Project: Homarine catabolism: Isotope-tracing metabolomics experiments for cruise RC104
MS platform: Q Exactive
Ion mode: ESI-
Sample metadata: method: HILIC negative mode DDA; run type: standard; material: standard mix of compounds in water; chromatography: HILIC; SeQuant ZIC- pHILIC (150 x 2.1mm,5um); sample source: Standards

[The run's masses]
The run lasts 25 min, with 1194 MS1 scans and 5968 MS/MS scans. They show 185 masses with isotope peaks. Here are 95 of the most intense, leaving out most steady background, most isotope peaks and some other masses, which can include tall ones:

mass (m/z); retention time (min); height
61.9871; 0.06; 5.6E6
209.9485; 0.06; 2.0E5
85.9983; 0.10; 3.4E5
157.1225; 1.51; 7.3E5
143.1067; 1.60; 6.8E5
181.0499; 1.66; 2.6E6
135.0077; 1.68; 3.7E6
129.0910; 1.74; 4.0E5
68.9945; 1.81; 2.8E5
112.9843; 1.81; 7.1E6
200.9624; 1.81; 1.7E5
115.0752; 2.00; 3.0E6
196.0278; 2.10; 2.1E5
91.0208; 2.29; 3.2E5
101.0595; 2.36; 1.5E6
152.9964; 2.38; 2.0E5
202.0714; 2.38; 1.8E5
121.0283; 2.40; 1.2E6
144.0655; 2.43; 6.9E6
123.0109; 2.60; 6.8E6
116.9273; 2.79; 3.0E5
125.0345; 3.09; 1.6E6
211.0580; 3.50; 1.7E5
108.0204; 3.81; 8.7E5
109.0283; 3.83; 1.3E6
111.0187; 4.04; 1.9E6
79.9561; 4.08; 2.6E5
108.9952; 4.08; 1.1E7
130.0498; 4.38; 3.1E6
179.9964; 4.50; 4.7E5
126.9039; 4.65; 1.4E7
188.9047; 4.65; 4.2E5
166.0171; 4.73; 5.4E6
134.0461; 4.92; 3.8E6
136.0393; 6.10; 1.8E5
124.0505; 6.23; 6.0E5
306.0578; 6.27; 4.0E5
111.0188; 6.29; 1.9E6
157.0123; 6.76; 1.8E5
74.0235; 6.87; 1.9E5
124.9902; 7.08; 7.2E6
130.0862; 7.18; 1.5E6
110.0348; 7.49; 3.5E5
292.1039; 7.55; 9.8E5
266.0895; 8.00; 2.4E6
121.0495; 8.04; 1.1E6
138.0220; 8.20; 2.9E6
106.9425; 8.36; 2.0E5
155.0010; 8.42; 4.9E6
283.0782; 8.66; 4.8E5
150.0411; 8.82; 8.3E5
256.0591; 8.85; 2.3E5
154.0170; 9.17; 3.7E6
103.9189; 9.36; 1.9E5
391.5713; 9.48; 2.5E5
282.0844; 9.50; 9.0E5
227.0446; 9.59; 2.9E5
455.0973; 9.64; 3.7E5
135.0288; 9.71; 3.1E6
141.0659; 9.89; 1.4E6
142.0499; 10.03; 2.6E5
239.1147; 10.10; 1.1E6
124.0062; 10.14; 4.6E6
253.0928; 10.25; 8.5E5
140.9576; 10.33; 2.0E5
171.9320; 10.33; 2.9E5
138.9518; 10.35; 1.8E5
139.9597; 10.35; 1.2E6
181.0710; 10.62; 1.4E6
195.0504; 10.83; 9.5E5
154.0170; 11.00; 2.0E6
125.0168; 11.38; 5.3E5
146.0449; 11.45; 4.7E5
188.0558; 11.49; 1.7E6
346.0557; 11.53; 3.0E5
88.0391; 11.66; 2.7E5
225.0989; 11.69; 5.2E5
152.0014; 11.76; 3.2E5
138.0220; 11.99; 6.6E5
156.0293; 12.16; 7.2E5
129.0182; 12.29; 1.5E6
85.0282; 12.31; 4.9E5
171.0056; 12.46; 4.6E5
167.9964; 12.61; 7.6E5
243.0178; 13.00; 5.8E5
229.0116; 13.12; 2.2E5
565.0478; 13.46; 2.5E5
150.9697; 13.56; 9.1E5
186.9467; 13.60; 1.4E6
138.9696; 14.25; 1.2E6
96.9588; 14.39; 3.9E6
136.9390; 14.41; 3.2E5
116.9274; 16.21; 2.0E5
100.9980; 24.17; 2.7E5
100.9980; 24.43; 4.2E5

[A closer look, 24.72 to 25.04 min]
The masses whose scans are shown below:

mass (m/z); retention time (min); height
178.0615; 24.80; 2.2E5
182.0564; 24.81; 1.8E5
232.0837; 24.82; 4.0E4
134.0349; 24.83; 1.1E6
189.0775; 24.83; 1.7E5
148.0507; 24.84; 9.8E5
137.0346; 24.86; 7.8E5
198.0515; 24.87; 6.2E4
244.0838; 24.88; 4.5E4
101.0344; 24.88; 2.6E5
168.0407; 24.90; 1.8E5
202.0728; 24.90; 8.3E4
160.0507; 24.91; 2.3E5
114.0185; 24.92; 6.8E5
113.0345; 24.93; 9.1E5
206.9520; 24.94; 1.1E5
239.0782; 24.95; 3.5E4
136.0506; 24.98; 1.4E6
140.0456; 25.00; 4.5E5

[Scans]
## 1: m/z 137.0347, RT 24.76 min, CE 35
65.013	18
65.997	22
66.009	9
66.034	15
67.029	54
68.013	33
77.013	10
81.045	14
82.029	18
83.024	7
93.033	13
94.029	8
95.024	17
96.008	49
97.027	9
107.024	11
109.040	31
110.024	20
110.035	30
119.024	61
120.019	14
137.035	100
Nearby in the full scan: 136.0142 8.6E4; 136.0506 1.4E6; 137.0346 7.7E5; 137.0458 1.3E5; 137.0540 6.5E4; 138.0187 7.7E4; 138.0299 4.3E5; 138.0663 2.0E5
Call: The ion at 68.013 would be the monomer if this is a proton-bound dimer. Mass differences fit HCN to 110.024, CO to 109.040, CH2O to 107.024, C2H2O to 95.024. Fragments with one fitting formula: 110.024 C5H4NO2-, 109.040 C5H5N2O-, 96.008 C4H2NO2-, 68.013 C3H2NO-, 67.029 C3H3N2-.

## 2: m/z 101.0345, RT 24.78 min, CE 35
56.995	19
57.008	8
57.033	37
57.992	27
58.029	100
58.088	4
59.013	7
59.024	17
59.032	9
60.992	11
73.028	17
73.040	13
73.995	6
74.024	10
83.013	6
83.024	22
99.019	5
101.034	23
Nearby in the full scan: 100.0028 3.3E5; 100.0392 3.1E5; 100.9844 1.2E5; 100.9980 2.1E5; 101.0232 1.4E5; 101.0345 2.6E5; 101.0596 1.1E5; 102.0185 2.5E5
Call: Mass differences fit HNCO to 58.029. Fragments with one fitting formula: 83.024 C3H3N2O-, 74.024 C2H4NO2-, 73.040 C2H5N2O-, 73.028 C3H5O2-. The spectrum may be mixed.

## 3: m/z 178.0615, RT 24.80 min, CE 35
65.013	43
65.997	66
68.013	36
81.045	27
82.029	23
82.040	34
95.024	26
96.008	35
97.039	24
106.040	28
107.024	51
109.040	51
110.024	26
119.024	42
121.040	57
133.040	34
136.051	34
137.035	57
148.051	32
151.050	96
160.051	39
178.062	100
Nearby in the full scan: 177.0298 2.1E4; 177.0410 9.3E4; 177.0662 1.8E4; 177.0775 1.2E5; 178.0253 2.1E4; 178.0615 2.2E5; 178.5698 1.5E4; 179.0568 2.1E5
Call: Ion formula probably C8H8N3O2-.

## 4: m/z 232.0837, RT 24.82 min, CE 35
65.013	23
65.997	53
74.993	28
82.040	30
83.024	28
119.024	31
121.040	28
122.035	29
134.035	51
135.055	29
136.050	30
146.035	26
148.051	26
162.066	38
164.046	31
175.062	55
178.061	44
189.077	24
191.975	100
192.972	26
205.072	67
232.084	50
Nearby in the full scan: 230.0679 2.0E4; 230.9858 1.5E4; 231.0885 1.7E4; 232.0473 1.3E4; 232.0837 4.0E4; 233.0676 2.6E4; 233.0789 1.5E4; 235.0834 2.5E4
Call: Mass differences fit HNCO to 189.077. Fragments with one fitting formula: 122.035 C5H4N3O-, 83.024 C3H3N2O-, 82.040 C3H4N3-.

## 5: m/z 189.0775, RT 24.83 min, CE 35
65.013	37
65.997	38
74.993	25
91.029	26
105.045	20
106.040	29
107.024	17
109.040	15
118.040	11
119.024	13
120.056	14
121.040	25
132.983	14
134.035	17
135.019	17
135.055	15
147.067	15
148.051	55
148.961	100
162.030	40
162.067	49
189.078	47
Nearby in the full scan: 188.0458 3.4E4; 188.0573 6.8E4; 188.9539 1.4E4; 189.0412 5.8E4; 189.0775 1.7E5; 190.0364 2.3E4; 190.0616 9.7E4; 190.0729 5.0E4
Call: Ion formula probably C9H9N4O-. This ion alone may not settle the call.

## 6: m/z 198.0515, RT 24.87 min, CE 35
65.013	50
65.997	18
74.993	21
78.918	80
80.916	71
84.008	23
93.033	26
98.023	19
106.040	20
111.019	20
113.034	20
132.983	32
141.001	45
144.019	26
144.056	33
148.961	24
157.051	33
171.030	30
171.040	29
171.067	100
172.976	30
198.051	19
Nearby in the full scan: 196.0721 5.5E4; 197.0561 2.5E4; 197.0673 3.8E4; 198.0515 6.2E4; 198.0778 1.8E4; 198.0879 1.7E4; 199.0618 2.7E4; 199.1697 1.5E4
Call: Ion formula probably C7H8N3O4-. This ion alone may not settle the call.

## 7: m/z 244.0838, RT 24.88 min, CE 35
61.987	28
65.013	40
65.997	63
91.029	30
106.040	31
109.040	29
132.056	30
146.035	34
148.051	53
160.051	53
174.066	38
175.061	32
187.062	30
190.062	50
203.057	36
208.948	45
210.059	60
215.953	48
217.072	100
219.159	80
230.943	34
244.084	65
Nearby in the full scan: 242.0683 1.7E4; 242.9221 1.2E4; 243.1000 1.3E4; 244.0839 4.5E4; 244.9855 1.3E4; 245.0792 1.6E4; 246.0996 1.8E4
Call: Fragments with one fitting formula: 132.056 C7H6N3-, 109.040 C5H5N2O-, 106.040 C5H4N3-, 91.029 C5H3N2-.

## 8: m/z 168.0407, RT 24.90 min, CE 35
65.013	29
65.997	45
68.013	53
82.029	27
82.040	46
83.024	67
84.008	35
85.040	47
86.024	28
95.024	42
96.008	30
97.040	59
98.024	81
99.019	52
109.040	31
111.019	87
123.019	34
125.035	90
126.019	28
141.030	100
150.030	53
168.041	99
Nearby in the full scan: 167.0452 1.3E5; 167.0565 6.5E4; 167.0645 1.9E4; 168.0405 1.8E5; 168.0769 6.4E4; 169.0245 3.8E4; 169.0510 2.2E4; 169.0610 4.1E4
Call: Ion formula probably C6H6N3O3-.

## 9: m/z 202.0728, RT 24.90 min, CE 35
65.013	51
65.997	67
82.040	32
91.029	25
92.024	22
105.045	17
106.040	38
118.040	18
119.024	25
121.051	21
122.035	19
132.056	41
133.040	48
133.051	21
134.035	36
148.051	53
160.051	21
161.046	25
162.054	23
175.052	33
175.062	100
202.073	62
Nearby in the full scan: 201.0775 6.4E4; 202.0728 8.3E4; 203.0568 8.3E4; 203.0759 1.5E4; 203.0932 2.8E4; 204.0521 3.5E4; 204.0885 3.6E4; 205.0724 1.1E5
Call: Fragments with one fitting formula: 132.056 C7H6N3-, 106.040 C5H4N3-, 92.024 C4H2N3-, 91.029 C5H3N2-, 82.040 C3H4N3-.

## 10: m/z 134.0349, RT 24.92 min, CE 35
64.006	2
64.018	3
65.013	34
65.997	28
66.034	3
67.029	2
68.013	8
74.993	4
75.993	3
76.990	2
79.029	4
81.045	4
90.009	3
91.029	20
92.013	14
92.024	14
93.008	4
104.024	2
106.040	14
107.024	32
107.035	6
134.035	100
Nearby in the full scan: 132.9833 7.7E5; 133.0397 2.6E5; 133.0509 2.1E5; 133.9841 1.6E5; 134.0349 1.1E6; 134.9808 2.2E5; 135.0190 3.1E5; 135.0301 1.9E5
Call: Mass differences fit HCN to 107.024, CO to 106.040, C2H2O to 92.024, HNCO to 91.029. Fragments with one fitting formula: 106.040 C5H4N3-, 92.024 C4H2N3-, 91.029 C5H3N2-, 79.029 C4H3N2-, 66.034 C4H4N-.

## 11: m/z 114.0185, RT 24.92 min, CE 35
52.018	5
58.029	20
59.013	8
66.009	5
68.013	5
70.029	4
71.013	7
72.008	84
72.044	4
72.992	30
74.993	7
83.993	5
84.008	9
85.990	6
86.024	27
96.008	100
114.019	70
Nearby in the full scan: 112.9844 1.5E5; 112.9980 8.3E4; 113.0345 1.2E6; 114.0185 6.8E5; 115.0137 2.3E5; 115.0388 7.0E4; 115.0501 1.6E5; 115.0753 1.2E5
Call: Composition C4H4NO3-; not identified further.

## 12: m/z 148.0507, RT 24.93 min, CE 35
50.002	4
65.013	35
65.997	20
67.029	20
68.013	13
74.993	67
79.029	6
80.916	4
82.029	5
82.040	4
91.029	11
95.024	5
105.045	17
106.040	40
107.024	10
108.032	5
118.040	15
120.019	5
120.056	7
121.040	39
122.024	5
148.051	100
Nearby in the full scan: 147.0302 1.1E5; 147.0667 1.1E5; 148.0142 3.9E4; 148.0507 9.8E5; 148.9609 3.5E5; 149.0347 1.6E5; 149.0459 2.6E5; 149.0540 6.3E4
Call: Mass differences fit CH2O to 118.040, C2H2O to 106.040, HNCO to 105.045. Fragments with one fitting formula: 118.040 C6H4N3-, 106.040 C5H4N3-, 105.045 C6H5N2-, 68.013 C3H2NO-, 67.029 C3H3N2-.

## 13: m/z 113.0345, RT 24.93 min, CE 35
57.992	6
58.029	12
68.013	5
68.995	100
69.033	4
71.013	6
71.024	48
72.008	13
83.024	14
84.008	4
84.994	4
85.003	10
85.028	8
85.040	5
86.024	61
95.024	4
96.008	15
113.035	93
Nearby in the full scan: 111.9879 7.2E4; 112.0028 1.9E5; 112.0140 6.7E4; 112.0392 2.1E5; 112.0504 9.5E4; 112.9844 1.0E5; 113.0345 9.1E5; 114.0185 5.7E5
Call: Mass differences fit NH3 to 96.008, HCN to 86.024, CH2O to 83.024, C2H2O to 71.024. Fragments with one fitting formula: 96.008 C4H2NO2-, 86.024 C3H4NO2-, 83.024 C3H3N2O-, 72.008 C2H2NO2-, 71.024 C2H3N2O-.

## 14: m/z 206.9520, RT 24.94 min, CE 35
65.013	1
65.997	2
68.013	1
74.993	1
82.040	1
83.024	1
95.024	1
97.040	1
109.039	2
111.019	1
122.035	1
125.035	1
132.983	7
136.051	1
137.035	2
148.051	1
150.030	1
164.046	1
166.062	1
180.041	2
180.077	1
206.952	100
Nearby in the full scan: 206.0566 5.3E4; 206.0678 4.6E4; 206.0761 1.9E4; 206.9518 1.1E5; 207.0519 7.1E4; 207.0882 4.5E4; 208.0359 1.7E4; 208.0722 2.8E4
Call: Unknown. The spectrum may be mixed.

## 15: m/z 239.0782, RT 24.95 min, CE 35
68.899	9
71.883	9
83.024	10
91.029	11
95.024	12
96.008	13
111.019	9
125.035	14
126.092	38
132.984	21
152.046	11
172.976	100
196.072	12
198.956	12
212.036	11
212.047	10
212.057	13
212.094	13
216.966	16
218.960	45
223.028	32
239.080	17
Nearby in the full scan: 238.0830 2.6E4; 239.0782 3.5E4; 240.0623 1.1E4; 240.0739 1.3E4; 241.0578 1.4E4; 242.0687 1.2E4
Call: Ion formula probably C9H11N4O4-. This ion alone may not settle the call.

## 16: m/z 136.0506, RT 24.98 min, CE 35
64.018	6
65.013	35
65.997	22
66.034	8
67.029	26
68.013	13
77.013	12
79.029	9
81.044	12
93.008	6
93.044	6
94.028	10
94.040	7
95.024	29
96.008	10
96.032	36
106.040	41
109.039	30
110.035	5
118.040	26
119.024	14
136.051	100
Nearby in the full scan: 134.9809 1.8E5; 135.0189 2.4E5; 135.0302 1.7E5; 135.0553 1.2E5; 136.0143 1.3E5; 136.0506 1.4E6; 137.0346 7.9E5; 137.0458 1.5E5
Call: Mass differences fit NH3 to 119.024, HCN to 109.039, CH2O to 106.040, C2H2O to 94.040. Fragments with one fitting formula: 118.040 C6H4N3-, 109.039 C5H5N2O-, 106.040 C5H4N3-, 95.024 C4H3N2O-, 67.029 C3H3N2-.

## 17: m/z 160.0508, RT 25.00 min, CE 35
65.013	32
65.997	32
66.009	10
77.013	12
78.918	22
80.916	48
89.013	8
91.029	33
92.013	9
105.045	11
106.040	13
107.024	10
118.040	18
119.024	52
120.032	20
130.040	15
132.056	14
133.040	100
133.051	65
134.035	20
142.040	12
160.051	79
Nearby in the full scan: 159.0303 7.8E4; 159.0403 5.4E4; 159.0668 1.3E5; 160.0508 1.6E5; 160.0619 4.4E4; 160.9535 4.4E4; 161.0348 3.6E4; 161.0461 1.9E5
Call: Mass differences fit CH2O to 130.040, C2H2O to 118.040. Fragments with one fitting formula: 132.056 C7H6N3-, 130.040 C7H4N3-, 118.040 C6H4N3-, 106.040 C5H4N3-, 91.029 C5H3N2-.

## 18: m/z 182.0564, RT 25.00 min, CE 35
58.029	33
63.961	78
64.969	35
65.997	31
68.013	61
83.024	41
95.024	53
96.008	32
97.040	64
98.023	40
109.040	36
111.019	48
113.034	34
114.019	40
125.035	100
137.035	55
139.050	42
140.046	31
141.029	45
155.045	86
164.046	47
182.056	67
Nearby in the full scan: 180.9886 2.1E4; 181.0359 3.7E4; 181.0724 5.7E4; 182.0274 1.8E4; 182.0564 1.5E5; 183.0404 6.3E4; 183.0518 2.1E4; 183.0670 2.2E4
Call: Mass differences fit C2H2O to 140.046, CH3NO to 137.035. Fragments with one fitting formula: 125.035 C5H5N2O2-, 111.019 C4H3N2O2-, 97.040 C4H5N2O-, 95.024 C4H3N2O-, 68.013 C3H2NO-.

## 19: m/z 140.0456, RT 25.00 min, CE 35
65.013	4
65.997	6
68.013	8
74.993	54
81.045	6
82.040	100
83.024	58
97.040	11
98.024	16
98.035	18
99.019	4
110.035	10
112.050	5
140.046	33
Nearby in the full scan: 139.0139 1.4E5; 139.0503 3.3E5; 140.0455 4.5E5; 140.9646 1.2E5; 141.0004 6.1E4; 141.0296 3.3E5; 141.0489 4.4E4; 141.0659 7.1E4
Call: Mass differences fit CH2O to 110.035, C2H2O to 98.035, HNCO to 97.040. Fragments with one fitting formula: 98.035 C3H4N3O-, 98.024 C4H4NO2-, 97.040 C4H5N2O-, 83.024 C3H3N2O-, 82.040 C3H4N3-.

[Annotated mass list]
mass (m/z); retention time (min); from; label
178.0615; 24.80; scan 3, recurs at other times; tentatively C8H8N3O2- (perhaps background, or a peak's tail)
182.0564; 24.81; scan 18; unknown
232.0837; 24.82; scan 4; unknown
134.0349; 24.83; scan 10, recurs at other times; unknown (perhaps background, or a peak's tail)
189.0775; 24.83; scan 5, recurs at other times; tentatively C9H9N4O- (perhaps background, or a peak's tail)
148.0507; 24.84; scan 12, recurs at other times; unknown (perhaps background, or a peak's tail)
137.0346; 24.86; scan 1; unknown
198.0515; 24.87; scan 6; tentatively C7H8N3O4-
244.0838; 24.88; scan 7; unknown
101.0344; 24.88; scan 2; unknown
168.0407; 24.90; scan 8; tentatively C6H6N3O3-
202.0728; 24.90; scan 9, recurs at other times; unknown (perhaps background, or a peak's tail)
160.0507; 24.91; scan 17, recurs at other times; unknown (perhaps background, or a peak's tail)
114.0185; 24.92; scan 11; C4H4NO3-
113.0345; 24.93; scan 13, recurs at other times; unknown (perhaps background, or a peak's tail)
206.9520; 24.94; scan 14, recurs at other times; unknown (perhaps background, or a peak's tail)
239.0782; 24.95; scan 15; tentatively C9H11N4O4-
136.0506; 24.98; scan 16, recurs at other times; unknown (perhaps background, or a peak's tail)
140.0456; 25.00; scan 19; unknown